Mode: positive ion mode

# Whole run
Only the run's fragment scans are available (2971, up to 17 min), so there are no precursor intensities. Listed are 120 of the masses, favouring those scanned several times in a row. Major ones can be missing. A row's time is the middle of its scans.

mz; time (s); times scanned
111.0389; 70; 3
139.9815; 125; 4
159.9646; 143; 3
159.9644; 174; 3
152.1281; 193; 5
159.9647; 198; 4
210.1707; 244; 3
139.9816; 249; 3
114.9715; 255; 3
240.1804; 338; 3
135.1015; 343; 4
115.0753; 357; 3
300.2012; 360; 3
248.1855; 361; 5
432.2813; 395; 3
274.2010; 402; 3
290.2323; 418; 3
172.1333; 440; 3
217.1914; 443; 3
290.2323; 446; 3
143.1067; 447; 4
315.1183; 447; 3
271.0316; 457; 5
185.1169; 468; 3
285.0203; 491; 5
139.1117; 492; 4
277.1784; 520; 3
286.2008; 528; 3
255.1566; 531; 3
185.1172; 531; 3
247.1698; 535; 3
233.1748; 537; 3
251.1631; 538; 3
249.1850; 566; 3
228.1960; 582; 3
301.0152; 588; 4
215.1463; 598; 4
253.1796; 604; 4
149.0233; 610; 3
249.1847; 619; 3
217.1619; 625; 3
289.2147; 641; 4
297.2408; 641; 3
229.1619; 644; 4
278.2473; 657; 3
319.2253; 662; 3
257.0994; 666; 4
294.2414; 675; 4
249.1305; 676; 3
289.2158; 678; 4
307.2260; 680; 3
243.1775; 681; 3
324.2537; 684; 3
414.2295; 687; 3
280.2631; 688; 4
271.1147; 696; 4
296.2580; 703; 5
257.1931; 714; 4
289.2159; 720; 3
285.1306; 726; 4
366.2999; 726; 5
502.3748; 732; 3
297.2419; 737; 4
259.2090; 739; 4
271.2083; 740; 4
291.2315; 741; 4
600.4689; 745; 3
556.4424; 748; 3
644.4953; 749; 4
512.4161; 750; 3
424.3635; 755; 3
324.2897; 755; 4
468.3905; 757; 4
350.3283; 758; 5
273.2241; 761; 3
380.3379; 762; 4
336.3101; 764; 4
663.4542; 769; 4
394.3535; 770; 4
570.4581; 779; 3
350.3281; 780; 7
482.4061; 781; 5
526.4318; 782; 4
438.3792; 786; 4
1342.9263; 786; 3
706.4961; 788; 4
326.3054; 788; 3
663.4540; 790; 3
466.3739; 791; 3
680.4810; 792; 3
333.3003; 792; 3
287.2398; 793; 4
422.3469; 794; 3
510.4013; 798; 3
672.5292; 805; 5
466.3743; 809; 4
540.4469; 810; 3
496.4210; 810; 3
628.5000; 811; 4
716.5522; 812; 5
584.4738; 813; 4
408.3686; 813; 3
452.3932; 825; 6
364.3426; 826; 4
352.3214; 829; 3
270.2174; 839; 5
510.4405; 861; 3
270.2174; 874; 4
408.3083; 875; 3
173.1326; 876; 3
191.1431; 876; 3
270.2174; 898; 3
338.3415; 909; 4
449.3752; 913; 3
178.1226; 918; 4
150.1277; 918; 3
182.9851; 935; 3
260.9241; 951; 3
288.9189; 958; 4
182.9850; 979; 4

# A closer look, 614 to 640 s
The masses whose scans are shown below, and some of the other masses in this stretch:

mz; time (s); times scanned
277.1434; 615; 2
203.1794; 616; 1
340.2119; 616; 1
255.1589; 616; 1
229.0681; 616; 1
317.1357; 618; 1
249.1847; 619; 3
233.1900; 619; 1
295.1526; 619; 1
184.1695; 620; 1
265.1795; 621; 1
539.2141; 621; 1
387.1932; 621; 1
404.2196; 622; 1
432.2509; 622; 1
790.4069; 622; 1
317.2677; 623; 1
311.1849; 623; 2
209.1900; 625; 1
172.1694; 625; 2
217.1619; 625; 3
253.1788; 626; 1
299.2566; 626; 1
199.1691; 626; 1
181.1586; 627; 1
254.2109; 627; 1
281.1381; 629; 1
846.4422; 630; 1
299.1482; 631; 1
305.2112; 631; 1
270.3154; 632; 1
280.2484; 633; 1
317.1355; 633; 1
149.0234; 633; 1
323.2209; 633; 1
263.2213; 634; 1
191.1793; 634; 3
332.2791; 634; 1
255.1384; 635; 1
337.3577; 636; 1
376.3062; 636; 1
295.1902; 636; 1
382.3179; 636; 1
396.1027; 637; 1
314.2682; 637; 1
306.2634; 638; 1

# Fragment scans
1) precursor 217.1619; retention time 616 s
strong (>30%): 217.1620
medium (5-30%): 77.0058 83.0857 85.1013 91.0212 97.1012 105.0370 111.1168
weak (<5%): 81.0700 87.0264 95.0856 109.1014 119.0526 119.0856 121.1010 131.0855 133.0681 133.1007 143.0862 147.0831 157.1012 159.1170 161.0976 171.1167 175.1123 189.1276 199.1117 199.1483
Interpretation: Ion C12H25OS+, likely [M+H]+ of C12H24OS; structure open.
Fragment ions:
217.1620 precursor
147.0831 C7H15OS+ (loss of C5H10)
133.0681 C6H13OS+ (loss of C6H12)
121.1010 C9H13+
119.0526 C5H11OS+ (loss of C7H14)
111.1168 C8H15+
109.1014 C8H13+
105.0370 C4H9OS+
97.1012 C7H13+
95.0856 C7H11+
91.0212 C3H7OS+
87.0264 C4H7S+
85.1013 C6H13+
83.0857 C6H11+
81.0700 C6H9+
77.0058 C2H5OS+

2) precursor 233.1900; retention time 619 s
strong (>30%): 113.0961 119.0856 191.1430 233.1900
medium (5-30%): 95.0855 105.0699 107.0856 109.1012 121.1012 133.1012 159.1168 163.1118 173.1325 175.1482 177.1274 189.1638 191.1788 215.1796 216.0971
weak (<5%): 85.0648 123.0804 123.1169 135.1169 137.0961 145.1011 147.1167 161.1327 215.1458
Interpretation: Composition C16H25O+; not identified further.
Fragment ions:
233.1900 precursor
215.1796 C16H23+ (loss of H2O)
191.1788 C14H23+ (loss of C2H2O)
191.1430 C13H19O+ (loss of C3H6)
189.1638 C14H21+ (loss of C2H4O)
177.1274 C12H17O+ (loss of C4H8)
175.1482 C13H19+ (loss of C3H6O)
173.1325 C13H17+ (loss of C3H8O)
163.1118 C11H15O+ (loss of C5H10)
161.1327 C12H17+ (loss of C4H8O)
159.1168 C12H15+ (loss of C4H10O)
147.1167 C11H15+ (loss of C5H10O)
145.1011 C11H13+ (loss of C5H12O)
137.0961 C9H13O+ (loss of C7H12)
135.1169 C10H15+ (loss of C6H10O)
133.1012 C10H13+
123.0804 C8H11O+
121.1012 C9H13+
119.0856 C9H11+
113.0961 C7H13O+
109.1012 C8H13+
107.0856 C8H11+
105.0699 C8H9+
95.0855 C7H11+

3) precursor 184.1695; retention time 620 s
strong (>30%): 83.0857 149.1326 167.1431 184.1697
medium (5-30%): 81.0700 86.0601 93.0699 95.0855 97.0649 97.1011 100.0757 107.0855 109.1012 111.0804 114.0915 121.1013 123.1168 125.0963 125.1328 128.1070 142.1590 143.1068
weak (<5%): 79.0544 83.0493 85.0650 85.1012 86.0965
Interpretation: Composition C11H22NO+; not identified further.
Fragment ions:
184.1697 precursor
167.1431 C11H19O+ (loss of NH3)
149.1326 C11H17+ (loss of H2O + NH3)
142.1590 C9H20N+ (loss of C2H2O)
128.1070 C7H14NO+ (loss of C4H8)
125.1328 C9H17+ (loss of C2H5NO)
125.0963 C8H13O+ (loss of C3H9N)
123.1168 C9H15+ (loss of C2H7NO)
121.1013 C9H13+
114.0915 C6H12NO+ (loss of C5H10)
111.0804 C7H11O+ (loss of C4H11N)
109.1012 C8H13+ (loss of C3H9NO)
107.0855 C8H11+
100.0757 C5H10NO+ (loss of C6H12)
97.1011 C7H13+ (loss of C4H9NO)
97.0649 C6H9O+ (loss of C5H13N)
95.0855 C7H11+ (loss of C4H11NO)
93.0699 C7H9+
86.0601 C4H8NO+ (loss of C7H14)
85.0650 C5H9O+ (loss of C6H13N)
83.0857 C6H11+
83.0493 C5H7O+
81.0700 C6H9+
Ranked candidates for C11H23NO2 [M+H-H2O]+:
3-hydroxyundecanamide, CCCCCCCCC(O)CC(N)=O (0.05)
something else (0.95)

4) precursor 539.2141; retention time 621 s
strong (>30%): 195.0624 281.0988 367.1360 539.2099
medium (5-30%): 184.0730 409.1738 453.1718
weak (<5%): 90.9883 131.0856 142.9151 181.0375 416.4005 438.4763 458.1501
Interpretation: Composition C24H36NaO12+; not identified further.
Fragment ions:
539.2099 precursor
453.1718 C20H30NaO10+ (loss of C4H6O2)
367.1360 C16H24NaO8+
281.0988 C12H18NaO6+
195.0624 C8H12NaO4+

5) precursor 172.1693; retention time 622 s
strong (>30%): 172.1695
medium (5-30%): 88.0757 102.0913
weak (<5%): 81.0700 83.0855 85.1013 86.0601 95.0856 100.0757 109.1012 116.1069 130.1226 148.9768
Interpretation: Ion C10H22NO+, likely [M+H]+ of C10H21NO; structure open.
Fragment ions:
172.1695 precursor
116.1069 C6H14NO+ (loss of C4H8)
102.0913 C5H12NO+ (loss of C5H10)
88.0757 C4H10NO+ (loss of C6H12)
85.1013 C6H13+ (loss of C4H9NO)
Ranked candidates for C10H21NO [M+H]+:
Decanamide, CCCCCCCCCC(N)=O (0.20)
something else (0.80)

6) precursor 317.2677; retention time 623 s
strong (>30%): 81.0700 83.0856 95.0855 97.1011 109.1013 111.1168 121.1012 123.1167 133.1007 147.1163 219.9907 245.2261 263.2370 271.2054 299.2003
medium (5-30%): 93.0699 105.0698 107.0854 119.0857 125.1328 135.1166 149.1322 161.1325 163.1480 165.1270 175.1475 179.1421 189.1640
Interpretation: Ion C18H37O4+, likely [M+H]+ of C18H36O4; structure open. Likely class: Fatty Acyls.
Fragment ions:
263.2370 C18H31O+ (loss of 3 H2O)
245.2261 C18H29+
165.1270 C11H17O+
163.1480 C12H19+
161.1325 C12H17+
149.1322 C11H17+
147.1163 C11H15+
135.1166 C10H15+
133.1007 C10H13+
125.1328 C9H17+
123.1167 C9H15+
121.1012 C9H13+
119.0857 C9H11+
111.1168 C8H15+
109.1013 C8H13+
107.0854 C8H11+
105.0698 C8H9+
97.1011 C7H13+
95.0855 C7H11+
93.0699 C7H9+
83.0856 C6H11+
81.0700 C6H9+

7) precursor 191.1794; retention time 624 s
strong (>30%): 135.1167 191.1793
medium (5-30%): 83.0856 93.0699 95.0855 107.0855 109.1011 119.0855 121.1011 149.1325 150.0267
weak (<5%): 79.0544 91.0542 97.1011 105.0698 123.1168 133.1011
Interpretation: Composition C14H23+; not identified further.
Fragment ions:
191.1793 precursor
149.1325 C11H17+ (loss of C3H6)
135.1167 C10H15+ (loss of C4H8)
121.1011 C9H13+ (loss of C5H10)
119.0855 C9H11+ (loss of C5H12)
109.1011 C8H13+ (loss of C6H10)
107.0855 C8H11+ (loss of C6H12)
95.0855 C7H11+ (loss of C7H12)
93.0699 C7H9+ (loss of C7H14)
91.0542 C7H7+
83.0856 C6H11+

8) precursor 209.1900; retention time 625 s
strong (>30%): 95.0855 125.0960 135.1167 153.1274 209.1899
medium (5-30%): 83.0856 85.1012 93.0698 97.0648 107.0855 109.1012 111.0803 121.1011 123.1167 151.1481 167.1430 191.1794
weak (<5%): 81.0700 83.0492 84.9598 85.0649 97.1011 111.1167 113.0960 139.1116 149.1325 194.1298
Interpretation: Composition C14H25O+; not identified further.
Fragment ions:
209.1899 precursor
191.1794 C14H23+ (loss of H2O)
167.1430 C11H19O+ (loss of C3H6)
153.1274 C10H17O+ (loss of C4H8)
151.1481 C11H19+ (loss of C3H6O)
149.1325 C11H17+ (loss of C3H8O)
139.1116 C9H15O+ (loss of C5H10)
135.1167 C10H15+ (loss of C4H10O)
125.0960 C8H13O+ (loss of C6H12)
123.1167 C9H15+ (loss of C5H10O)
121.1011 C9H13+ (loss of C5H12O)
111.0803 C7H11O+ (loss of C7H14)
109.1012 C8H13+
107.0855 C8H11+
97.1011 C7H13+
97.0648 C6H9O+
95.0855 C7H11+
93.0698 C7H9+
85.1012 C6H13+
85.0649 C5H9O+
83.0856 C6H11+
83.0492 C5H7O+
81.0700 C6H9+

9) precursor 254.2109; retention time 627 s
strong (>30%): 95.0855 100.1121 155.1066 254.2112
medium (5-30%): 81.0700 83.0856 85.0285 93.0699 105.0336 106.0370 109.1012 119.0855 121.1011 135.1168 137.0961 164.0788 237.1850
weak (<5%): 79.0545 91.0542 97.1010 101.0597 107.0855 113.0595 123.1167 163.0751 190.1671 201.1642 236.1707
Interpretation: Composition C15H28NO2+; not identified further.
Fragment ions:
254.2112 precursor
237.1850 C15H25O2+ (loss of NH3)
155.1066 C9H15O2+ (loss of C6H13N)
137.0961 C9H13O+
135.1168 C10H15+
121.1011 C9H13+
119.0855 C9H11+
109.1012 C8H13+
105.0336 C7H5O+
95.0855 C7H11+
93.0699 C7H9+
85.0285 C4H5O2+
83.0856 C6H11+
81.0700 C6H9+

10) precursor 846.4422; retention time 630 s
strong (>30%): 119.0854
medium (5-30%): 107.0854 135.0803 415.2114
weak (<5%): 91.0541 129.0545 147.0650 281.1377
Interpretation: Fragments with one fitting formula: 119.0854 C9H11+, 107.0854 C8H11+. No confident formula. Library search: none.

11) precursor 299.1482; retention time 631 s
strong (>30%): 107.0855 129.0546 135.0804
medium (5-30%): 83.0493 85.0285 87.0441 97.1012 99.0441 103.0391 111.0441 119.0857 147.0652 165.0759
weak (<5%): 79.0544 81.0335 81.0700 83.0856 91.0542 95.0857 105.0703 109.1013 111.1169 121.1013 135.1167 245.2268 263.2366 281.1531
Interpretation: Ion C15H23O6+, likely [M+H]+ of C15H22O6; structure open.
Fragment ions:
165.0759 C6H13O5+
147.0652 C6H11O4+
135.0804 C9H11O+
129.0546 C6H9O3+
119.0857 C9H11+
111.0441 C6H7O2+
107.0855 C8H11+
103.0391 C4H7O3+
99.0441 C5H7O2+
97.1012 C7H13+
95.0857 C7H11+
87.0441 C4H7O2+
85.0285 C4H5O2+
83.0856 C6H11+
83.0493 C5H7O+
81.0700 C6H9+
Ranked candidates for C15H22O6 [M+H]+:
Cc1ccc(C2OCC(O)C(C(O)C(O)CO)O2)cc1C (0.09)
Cc1ccc(C2OC(CO)C(O)C(C(O)CO)O2)cc1C (0.08)
Cc1ccc(C2OCC(O)C(C(O)C(O)CO)O2)c(C)c1 (0.06)
something else (0.77)

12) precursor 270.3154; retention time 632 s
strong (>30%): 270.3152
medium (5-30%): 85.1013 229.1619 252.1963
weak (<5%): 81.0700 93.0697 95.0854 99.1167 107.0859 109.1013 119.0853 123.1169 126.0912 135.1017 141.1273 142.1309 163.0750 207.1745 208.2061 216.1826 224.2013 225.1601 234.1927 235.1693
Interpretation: Composition C18H40N+; not identified further.

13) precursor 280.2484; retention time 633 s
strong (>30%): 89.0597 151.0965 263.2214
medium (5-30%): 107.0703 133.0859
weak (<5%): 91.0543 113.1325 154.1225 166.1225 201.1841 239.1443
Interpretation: Ion C14H34NO4+, likely [M+NH4]+ of C14H30O4; structure open. Likely class: Organooxygen compounds.
Fragment ions:
263.2214 C14H31O4+ (loss of NH3)
151.0965 C6H15O4+
107.0703 C4H11O3+
Ranked candidates for C14H30O4 [M+NH4]+:
2-[2-(2-octoxyethoxy)ethoxy]ethanol, CCCCCCCCOCCOCCOCCO (0.43)
something else (0.57)

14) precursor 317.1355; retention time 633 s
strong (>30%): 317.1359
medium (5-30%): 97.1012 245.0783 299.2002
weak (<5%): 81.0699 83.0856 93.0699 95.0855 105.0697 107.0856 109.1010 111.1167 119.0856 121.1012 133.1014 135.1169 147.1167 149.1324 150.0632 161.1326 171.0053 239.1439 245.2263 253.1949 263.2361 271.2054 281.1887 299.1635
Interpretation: Tentative composition C16H22NaO5+.
Fragment ions:
317.1359 precursor
245.0783 C12H14NaO4+ (loss of C4H8O)
161.1326 C12H17+
149.1324 C11H17+
147.1167 C11H15+
135.1169 C10H15+
133.1014 C10H13+
121.1012 C9H13+
119.0856 C9H11+
111.1167 C8H15+
109.1010 C8H13+
107.0856 C8H11+
105.0697 C8H9+
97.1012 C7H13+
95.0855 C7H11+
93.0699 C7H9+
83.0856 C6H11+
81.0699 C6H9+

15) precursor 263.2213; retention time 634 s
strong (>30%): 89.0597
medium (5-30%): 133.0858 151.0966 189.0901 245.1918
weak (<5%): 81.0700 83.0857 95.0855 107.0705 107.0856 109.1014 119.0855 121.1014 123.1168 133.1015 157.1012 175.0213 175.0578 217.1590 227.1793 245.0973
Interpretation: Appears at about the same time as scan 13, and the two masses fit one molecule, C14H30O4, as [M+NH4]+ there and [M+H]+ here. [M+H]+ of C14H30O4, probably 2-[2-(2-octoxyethoxy)ethoxy]ethanol, CCCCCCCCOCCOCCOCCO. Likely class: Organooxygen compounds.
Fragment ions:
151.0966 C6H15O4+ (piece *OCCOCCOCCO)
109.1014 C8H13+
107.0705 C4H11O3+ (piece *OCCOCCO)
95.0855 C7H11+
Ranked candidates for C14H30O4 [M+H]+:
2-[2-(2-octoxyethoxy)ethoxy]ethanol, CCCCCCCCOCCOCCOCCO (0.74)
2-[2-[2-(2-ethylhexoxy)ethoxy]ethoxy]ethanol, CCCCC(CC)COCCOCCOCCO (0.03)
something else (0.23)

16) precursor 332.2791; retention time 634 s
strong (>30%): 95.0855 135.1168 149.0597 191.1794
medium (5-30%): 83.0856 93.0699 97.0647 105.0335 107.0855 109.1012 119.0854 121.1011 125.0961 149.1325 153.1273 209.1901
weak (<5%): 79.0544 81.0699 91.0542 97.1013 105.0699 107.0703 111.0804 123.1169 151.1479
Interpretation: Tentative composition C18H38NO4+.
Fragment ions:
153.1273 C10H17O+
149.1325 C11H17+
135.1168 C10H15+
125.0961 C8H13O+
121.1011 C9H13+
119.0854 C9H11+
109.1012 C8H13+
107.0855 C8H11+
107.0703 C4H11O3+
105.0335 C7H5O+
97.0647 C6H9O+
95.0855 C7H11+
93.0699 C7H9+
83.0856 C6H11+
Ranked candidates for C18H34O4 [M+NH4]+:
CC(C)CC(C)(C#CC(C)(CC(C)C)OCCO)OCCO (0.20)
something else (0.80)

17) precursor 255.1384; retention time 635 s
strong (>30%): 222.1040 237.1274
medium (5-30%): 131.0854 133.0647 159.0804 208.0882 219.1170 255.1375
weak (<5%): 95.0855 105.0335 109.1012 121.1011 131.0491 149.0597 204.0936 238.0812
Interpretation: Composition C17H19O2+; not identified further.
Fragment ions:
255.1375 precursor
237.1274 C17H17O+ (loss of H2O)
222.1040 C16H14O+•
219.1170 C17H15+ (loss of 2 H2O)
208.0882 C15H12O+•
159.0804 C11H11O+ (loss of C6H8O)
133.0647 C9H9O+
131.0854 C10H11+

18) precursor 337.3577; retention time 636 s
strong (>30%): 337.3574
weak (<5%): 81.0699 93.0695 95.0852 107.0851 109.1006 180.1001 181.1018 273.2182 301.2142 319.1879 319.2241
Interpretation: Ion C22H45N2+, likely [M+H]+ of C22H44N2; structure open.

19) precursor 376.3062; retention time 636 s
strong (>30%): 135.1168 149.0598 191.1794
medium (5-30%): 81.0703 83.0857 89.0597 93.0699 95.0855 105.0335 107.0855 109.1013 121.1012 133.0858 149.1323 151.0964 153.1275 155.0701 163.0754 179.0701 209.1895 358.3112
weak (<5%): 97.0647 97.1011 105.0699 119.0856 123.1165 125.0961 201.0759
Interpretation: Ion C20H42NO5+, likely [M+NH4]+ of C20H38O5; structure open.
Fragment ions:
191.1794 C14H23+
163.0754 C10H11O2+
155.0701 C8H11O3+
153.1275 C10H17O+
151.0964 C6H15O4+
149.1323 C11H17+
149.0598 C9H9O2+
135.1168 C10H15+
121.1012 C9H13+
109.1013 C8H13+
107.0855 C8H11+
105.0335 C7H5O+
95.0855 C7H11+
93.0699 C7H9+
83.0857 C6H11+
81.0703 C6H9+

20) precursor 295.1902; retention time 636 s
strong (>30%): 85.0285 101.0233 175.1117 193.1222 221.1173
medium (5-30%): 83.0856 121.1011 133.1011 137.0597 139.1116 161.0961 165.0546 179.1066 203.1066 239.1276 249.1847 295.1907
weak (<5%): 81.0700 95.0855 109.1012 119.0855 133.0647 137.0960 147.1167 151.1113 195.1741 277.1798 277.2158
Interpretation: Ion C17H27O4+, likely [M+H]+ of C17H26O4; structure open.
Fragment ions:
295.1907 precursor
249.1847 C16H25O2+ (loss of CH2O2)
239.1276 C13H19O4+ (loss of C4H8)
221.1173 C13H17O3+ (loss of C4H10O)
195.1741 C13H23O+
193.1222 C12H17O2+
179.1066 C11H15O2+
175.1117 C12H15O+
165.0546 C9H9O3+
161.0961 C11H13O+
139.1116 C9H15O+
137.0960 C9H13O+
137.0597 C8H9O2+
133.1011 C10H13+
121.1011 C9H13+
119.0855 C9H11+
101.0233 C4H5O3+
95.0855 C7H11+
85.0285 C4H5O2+
83.0856 C6H11+

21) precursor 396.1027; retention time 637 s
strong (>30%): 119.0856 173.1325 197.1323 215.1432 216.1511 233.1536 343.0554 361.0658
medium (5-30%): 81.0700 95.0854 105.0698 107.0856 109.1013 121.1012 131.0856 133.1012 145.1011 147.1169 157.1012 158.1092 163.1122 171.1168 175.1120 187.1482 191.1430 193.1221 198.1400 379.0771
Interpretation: Precursor loses NH3 to 379.0771, H2O + NH3 to 361.0658. Fragments with one fitting formula: 173.1325 C13H17+, 171.1168 C13H15+, 163.1122 C11H15O+, 157.1012 C12H13+, 147.1169 C11H15+, 145.1011 C11H13+, 133.1012 C10H13+, 131.0856 C10H11+, 121.1012 C9H13+, 119.0856 C9H11+, 109.1013 C8H13+, 107.0856 C8H11+, 105.0698 C8H9+, 95.0854 C7H11+, 81.0700 C6H9+. Formula candidates: C17H22N3O4S2+ 0.10. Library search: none.

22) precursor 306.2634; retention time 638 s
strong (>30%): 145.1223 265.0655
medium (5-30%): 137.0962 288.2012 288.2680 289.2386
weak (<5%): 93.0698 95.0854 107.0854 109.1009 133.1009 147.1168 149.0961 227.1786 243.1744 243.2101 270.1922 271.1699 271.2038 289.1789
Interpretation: Tentative composition C16H36NO4+.
Fragment ions:
289.2386 C16H33O4+ (loss of NH3)
145.1223 C8H17O2+
137.0962 C9H13O+

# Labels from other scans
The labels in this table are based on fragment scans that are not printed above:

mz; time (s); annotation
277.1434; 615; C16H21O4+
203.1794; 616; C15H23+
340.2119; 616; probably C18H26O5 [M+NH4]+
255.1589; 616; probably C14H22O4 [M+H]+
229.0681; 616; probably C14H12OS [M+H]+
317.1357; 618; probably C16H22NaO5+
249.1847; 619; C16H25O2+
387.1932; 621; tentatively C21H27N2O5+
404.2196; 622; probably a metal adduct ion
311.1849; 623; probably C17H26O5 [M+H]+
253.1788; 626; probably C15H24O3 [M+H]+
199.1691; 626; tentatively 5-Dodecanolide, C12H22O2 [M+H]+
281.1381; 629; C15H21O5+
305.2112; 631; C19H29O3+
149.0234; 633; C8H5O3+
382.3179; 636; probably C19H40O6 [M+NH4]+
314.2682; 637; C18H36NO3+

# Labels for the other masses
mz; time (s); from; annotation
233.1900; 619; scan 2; C16H25O+
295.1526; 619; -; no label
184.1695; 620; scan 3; C11H22NO+
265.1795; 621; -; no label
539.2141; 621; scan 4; C24H36NaO12+
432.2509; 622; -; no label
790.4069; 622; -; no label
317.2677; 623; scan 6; probably C18H36O4 [M+H]+
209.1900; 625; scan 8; C14H25O+
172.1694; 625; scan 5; probably C10H21NO [M+H]+
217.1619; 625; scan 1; probably C12H24OS [M+H]+
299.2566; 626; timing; probably [M+H-H2O]+ of the molecule that gives 317.2677 (C18H36O4)
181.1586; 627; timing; probably [M+H-H2O]+ of the molecule that gives 199.1691 (tentatively 5-Dodecanolide)
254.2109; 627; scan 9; C15H28NO2+
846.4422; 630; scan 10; no label
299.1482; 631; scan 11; probably C15H22O6 [M+H]+
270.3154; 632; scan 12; probably C18H40N+
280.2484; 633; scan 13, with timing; probably [M+NH4]+ of the molecule that gives 263.2213 (likely 2-[2-(2-octoxyethoxy)ethoxy]ethanol), usually a lab contaminant
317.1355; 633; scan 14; tentatively C16H22NaO5+
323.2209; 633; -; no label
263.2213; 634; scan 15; likely 2-[2-(2-octoxyethoxy)ethoxy]ethanol, C14H30O4 [M+H]+, usually a lab contaminant
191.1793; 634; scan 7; C14H23+
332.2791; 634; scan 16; tentatively C18H38NO4+
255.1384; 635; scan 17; C17H19O2+
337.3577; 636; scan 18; probably C22H44N2 [M+H]+
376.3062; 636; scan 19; probably C20H38O5 [M+NH4]+
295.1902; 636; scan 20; probably C17H26O4 [M+H]+
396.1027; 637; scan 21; no label
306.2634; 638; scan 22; tentatively C16H36NO4+

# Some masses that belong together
- At 623 s, 2 masses probably come from one molecule, C18H36O4: 317.2677 [M+H]+ and 299.2566 [M+H-H2O]+.
- At 626 s, 2 masses probably come from one molecule, tentatively 5-Dodecanolide (C12H22O2): 199.1691 [M+H]+ and 181.1586 [M+H-H2O]+.
- At 634 s, 2 masses probably come from one molecule, likely 2-[2-(2-octoxyethoxy)ethoxy]ethanol (C14H30O4), usually a lab contaminant: 263.2213 [M+H]+ and 280.2484 [M+NH4]+.